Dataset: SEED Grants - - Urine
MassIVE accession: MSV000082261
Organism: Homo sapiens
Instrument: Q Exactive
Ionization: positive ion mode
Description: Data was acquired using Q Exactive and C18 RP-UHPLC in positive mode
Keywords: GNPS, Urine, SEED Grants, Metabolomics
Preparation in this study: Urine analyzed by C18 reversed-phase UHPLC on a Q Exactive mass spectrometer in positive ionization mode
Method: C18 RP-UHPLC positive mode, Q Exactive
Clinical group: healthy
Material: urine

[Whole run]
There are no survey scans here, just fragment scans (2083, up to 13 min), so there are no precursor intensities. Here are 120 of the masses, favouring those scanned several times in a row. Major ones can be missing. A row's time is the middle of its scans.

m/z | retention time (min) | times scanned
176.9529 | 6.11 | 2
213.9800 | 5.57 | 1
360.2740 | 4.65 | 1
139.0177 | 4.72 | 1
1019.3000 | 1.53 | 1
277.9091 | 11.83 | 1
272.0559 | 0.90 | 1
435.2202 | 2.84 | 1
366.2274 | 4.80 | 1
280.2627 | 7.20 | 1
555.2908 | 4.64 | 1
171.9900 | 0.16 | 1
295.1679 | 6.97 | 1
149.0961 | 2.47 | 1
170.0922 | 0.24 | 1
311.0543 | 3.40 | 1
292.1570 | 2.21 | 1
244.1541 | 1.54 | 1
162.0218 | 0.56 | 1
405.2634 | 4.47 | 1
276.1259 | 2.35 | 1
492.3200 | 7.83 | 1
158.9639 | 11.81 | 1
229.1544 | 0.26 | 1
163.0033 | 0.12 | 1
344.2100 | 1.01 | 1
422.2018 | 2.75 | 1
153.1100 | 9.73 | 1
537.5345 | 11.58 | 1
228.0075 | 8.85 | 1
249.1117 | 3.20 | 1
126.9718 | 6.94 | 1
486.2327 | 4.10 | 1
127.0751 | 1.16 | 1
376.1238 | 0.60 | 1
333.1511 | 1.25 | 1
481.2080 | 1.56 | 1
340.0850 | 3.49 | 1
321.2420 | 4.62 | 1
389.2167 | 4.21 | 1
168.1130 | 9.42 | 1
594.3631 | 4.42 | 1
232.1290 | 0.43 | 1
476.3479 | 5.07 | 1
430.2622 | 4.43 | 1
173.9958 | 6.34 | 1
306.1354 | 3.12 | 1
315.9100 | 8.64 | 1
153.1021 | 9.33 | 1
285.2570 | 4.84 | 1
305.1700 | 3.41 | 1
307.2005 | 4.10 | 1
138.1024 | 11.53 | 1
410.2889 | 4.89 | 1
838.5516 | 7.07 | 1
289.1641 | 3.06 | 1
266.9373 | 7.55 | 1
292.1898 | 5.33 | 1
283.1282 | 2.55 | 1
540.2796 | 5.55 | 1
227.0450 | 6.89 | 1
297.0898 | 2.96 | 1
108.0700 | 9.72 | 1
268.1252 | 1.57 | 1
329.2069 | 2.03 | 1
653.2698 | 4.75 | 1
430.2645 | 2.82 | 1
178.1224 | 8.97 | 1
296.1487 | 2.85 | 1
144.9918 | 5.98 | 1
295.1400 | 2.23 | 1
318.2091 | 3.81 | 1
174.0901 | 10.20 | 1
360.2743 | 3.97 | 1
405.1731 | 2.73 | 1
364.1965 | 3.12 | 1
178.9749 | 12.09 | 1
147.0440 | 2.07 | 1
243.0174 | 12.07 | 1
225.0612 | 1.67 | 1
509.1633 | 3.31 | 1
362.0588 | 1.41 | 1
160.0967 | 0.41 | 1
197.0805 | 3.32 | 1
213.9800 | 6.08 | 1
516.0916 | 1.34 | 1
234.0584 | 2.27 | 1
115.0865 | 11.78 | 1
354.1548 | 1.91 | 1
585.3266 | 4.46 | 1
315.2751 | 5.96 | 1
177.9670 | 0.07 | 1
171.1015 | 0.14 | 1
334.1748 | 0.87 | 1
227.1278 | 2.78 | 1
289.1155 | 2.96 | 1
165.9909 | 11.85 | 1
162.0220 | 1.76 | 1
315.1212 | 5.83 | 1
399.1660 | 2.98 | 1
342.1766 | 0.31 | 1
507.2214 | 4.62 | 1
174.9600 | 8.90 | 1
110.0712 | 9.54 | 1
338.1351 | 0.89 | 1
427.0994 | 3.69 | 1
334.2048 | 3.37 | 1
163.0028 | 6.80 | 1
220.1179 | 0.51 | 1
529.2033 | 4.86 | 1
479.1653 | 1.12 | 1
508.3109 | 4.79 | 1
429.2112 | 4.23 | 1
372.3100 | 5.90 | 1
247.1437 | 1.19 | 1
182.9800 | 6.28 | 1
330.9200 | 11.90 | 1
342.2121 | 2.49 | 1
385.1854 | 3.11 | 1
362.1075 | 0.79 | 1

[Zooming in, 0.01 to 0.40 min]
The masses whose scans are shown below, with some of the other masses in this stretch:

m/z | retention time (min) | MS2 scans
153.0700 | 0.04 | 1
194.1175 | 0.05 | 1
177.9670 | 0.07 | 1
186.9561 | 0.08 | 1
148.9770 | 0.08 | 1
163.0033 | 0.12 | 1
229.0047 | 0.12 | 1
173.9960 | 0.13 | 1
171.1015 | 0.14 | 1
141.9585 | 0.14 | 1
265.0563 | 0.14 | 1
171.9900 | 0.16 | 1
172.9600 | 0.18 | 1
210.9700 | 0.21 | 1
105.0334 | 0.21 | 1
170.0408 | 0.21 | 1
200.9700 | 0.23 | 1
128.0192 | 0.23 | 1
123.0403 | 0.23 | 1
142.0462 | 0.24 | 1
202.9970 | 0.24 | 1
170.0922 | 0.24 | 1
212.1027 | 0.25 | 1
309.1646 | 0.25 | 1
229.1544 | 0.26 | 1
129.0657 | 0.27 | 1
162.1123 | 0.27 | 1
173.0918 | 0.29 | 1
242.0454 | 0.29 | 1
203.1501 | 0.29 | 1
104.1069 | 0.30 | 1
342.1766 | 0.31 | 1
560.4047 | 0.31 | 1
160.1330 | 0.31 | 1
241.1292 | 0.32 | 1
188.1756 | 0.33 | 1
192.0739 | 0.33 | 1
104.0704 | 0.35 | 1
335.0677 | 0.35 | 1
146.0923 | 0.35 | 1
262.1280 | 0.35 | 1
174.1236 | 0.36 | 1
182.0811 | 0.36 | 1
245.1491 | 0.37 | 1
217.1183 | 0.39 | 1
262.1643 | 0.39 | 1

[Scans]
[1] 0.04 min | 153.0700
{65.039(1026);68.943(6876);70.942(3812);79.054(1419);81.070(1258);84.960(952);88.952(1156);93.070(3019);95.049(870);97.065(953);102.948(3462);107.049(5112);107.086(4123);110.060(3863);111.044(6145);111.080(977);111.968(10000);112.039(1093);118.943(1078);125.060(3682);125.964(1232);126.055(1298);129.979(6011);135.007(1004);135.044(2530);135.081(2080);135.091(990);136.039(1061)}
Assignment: No confident formula. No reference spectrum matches.

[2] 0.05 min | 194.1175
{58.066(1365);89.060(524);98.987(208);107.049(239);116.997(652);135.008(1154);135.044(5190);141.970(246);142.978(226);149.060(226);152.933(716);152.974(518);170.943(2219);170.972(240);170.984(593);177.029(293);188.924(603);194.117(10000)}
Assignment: Ion formula C11H16NO2+; adduct and structure open. (p = 0.96).
Assigned peaks: 194.117 precursor; 149.060 C9H9O2+; 135.044 C8H7O2+; 107.049 C7H7O+; 58.066 C3H8N+

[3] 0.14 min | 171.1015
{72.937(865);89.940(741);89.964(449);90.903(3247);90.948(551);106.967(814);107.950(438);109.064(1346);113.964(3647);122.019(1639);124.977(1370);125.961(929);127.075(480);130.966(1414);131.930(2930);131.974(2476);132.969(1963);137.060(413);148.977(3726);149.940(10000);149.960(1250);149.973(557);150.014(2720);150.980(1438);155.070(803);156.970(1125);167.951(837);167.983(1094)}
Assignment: Best ion formula, uncertain: C9H15O3+. This spectrum alone may not be enough to confirm it. Much of the strong signal is not assigned to this ion.

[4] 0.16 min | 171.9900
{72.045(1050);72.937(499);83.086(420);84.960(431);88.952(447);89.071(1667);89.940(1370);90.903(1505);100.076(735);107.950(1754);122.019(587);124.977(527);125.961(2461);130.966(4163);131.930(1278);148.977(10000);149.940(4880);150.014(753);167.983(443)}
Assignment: Likely inorganic or metal-containing ion. (p = 0.80)

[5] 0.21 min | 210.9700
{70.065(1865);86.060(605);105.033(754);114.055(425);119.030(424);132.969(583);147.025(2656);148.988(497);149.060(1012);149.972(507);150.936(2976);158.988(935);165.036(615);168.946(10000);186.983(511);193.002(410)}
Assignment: Likely inorganic or metal-containing ion. (p = 0.80)

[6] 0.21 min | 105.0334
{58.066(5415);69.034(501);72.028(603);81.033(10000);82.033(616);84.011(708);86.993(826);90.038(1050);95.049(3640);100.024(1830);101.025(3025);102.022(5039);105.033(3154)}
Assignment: Best ion formula, uncertain: C7H5O+. Much of the strong signal is not assigned to this ion.

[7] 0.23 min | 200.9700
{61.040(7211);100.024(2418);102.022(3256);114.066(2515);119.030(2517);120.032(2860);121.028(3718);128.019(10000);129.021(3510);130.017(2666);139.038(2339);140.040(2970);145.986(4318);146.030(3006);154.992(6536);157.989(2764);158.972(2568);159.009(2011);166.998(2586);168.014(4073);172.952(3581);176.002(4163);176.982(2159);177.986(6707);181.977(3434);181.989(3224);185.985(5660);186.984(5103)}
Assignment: No confident formula. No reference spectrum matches.

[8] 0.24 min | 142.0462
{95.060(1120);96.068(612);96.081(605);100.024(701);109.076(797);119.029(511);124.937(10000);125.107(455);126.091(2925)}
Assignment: No confident formula. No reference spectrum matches.

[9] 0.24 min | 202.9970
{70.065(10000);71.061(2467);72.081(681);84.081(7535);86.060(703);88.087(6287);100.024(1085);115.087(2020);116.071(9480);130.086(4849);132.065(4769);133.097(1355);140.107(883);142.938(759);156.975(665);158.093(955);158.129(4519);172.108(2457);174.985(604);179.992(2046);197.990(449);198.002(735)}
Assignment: No confident formula. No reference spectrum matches.

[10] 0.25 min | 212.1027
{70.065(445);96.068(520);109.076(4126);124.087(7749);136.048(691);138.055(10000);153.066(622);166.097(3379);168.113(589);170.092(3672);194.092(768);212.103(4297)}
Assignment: Likely formula C9H13N3O3 ([M+H]+, ion C9H14N3O3+). (p = 0.97).
Candidates for C9H13N3O3 [M+H]+, with the chance of each: N-Acetyl-1-methyl-histidine, CC(=O)NC(Cc1cn(C)cn1)C(=O)O 7%; N-Acetyl-3-methylhistidine, CC(=O)NC(Cc1cncn1C)C(=O)O 5%; none of these 88%
Assigned peaks: 212.103 precursor; 194.092 C9H12N3O2+; 170.092 C7H12N3O2+; 168.113 C8H14N3O+; 166.097 C8H12N3O+; 153.066 C7H9N2O2+; 138.055 C7H8NO2+; 124.087 C6H10N3+; 109.076 C6H9N2+; 70.065 C4H8N+

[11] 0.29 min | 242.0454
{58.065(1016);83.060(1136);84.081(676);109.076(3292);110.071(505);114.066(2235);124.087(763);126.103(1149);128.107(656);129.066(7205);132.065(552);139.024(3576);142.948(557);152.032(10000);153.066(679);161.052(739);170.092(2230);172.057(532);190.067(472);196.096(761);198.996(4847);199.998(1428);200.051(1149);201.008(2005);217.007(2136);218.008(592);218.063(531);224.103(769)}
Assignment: Ion formula C8H13NNaO4S+; adduct and structure open. Another ion of the same compound would help confirm this.

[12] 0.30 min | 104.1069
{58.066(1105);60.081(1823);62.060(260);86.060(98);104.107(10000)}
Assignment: Choline, C[N+](C)(C)CCO; C5H14NO, [M]+. No standard was run. (p = 0.97).
Candidates for C5H14NO [M]+, with the chance of each: Choline, C[N+](C)(C)CCO 97%; none of these 3%
Assigned peaks: 104.107 precursor; 62.060 C2H8NO+; 60.081 C3H10N+ protonated trimethylamine; 58.066 C3H8N+ dimethyliminium

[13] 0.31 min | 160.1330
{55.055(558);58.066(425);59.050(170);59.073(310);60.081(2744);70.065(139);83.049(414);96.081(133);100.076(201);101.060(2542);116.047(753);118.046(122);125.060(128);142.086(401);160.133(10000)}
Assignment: Ion formula C8H18NO2+; adduct and structure open. (p = 1.00).
Assigned peaks: 160.133 precursor; 101.060 C5H9O2+; 100.076 C5H10NO+; 96.081 C6H10N+; 83.049 C5H7O+; 70.065 C4H8N+; 60.081 C3H10N+; 59.050 C3H7O+; 58.066 C3H8N+; 55.055 C4H7+

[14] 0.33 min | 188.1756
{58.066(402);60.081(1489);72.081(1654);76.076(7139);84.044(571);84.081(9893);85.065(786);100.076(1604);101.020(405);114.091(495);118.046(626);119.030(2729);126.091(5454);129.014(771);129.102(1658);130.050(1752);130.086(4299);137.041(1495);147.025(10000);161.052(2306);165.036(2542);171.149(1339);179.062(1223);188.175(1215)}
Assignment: Ion formula C9H22N3O+; adduct and structure open. Much of the strong signal is not assigned to this ion.

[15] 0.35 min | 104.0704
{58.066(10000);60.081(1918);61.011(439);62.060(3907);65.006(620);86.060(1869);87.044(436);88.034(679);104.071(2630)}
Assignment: Ion formula C4H10NO2+; adduct and structure open. Possibly formed in the source. (p = 0.92).
Assigned peaks: 104.071 precursor; 87.044 C4H7O2+; 86.060 C4H8NO+; 62.060 C2H8NO+; 60.081 C3H10N+; 58.066 C3H8N+

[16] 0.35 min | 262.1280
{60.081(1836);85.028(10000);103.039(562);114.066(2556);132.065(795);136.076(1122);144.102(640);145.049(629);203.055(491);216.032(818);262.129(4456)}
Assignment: [M+H]+ of CAR 4:1;O2, C11H19NO6 (rule-based lipid annotation). Only the carbons, unsaturation and extra oxygens of the chain are known.
Assigned peaks: 262.129 precursor; 203.055 C8H11O6+; 145.049 C6H9O4+; 144.102 C7H14NO2+; 136.076 C8H10NO+; 132.065 C5H10NO3+; 103.039 C4H7O3+; 85.028 C4H5O2+; 60.081 C3H10N+

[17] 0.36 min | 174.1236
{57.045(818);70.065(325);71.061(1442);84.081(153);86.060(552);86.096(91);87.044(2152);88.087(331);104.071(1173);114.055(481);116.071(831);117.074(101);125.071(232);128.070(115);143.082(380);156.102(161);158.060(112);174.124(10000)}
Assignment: Likely formula C7H15N3O2 ([M+H]+, ion C7H16N3O2+). (p = 0.96).
Candidates for C7H15N3O2 [M+H]+, with the chance of each: CN=C(NC)NCCCC(=O)O (in silico) 22%; none of these 78%
Assigned peaks: 174.124 precursor; 143.082 C6H11N2O2+; 128.070 C6H10NO2+; 125.071 C6H9N2O+; 116.071 C5H10NO2+; 114.055 C5H8NO2+; 104.071 C4H10NO2+; 88.087 C3H10N3+; 87.044 C4H7O2+; 86.096 C5H12N+; 86.060 C4H8NO+; 84.081 C5H10N+; 71.061 C3H7N2+; 70.065 C4H8N+; 57.045 C2H5N2+

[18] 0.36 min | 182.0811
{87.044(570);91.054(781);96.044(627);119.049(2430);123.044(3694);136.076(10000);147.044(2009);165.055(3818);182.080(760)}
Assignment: [M+H]+, C9H11NO3, NC(Cc1ccc(O)cc1)C(=O)O, Tyrosine [level 2].
Assigned peaks: 182.080 precursor; 165.055 C9H9O3+; 147.044 C9H7O2+; 136.076 C8H10NO+; 123.044 C7H7O2+; 119.049 C8H7O+; 91.054 C7H7+

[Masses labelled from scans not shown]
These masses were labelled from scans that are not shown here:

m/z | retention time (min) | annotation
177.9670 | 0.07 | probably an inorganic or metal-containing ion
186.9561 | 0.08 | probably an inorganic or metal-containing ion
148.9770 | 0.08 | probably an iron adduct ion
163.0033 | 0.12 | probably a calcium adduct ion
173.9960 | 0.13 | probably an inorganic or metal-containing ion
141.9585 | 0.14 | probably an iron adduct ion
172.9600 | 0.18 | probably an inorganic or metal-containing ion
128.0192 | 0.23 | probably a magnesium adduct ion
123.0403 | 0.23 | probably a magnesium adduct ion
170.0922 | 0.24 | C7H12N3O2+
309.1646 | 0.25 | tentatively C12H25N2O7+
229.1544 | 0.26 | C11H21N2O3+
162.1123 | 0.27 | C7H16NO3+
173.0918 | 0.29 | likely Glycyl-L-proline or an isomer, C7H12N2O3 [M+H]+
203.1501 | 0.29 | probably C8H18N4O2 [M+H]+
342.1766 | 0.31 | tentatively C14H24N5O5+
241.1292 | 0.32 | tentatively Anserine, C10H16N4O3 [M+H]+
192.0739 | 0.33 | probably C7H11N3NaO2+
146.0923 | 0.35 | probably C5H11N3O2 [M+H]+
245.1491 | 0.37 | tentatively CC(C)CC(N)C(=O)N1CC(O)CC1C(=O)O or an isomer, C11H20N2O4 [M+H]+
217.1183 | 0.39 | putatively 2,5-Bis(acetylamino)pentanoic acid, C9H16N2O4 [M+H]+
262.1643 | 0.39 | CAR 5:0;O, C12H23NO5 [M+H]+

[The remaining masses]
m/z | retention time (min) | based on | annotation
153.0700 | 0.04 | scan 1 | unassigned
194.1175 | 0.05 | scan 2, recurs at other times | C11H16NO2+ (perhaps background, or a peak's tail)
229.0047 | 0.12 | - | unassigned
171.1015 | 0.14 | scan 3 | tentatively C9H15O3+ (the spectrum may be mixed)
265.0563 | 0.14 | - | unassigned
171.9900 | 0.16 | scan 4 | probably an inorganic or metal-containing ion
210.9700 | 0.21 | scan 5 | probably an inorganic or metal-containing ion
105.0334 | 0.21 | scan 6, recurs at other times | tentatively C7H5O+ (the spectrum may be mixed) (perhaps background, or a peak's tail)
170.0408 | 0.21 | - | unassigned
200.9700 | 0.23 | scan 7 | unassigned
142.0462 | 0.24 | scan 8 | unassigned
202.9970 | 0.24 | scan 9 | unassigned
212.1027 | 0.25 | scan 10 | probably C9H13N3O3 [M+H]+
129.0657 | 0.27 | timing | probably [M+H-NH3]+ of the molecule that gives 146.0923 (C5H11N3O2)
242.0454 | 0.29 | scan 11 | probably C8H13NNaO4S+
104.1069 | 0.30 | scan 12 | Choline, C5H14NO [M]+
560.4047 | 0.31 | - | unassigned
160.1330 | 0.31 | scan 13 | C8H18NO2+
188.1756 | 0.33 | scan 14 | probably C9H22N3O+ (the spectrum may be mixed)
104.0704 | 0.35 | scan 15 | C4H10NO2+
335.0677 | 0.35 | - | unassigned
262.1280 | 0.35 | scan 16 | CAR 4:1;O2, C11H19NO6 [M+H]+
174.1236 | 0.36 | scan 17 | probably C7H15N3O2 [M+H]+
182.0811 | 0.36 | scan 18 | putatively Tyrosine, C9H11NO3 [M+H]+

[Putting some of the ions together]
- At 0.35 min, 2 masses probably come from one molecule, C5H11N3O2: 146.0923 [M+H]+ and 129.0657 [M+H-NH3]+.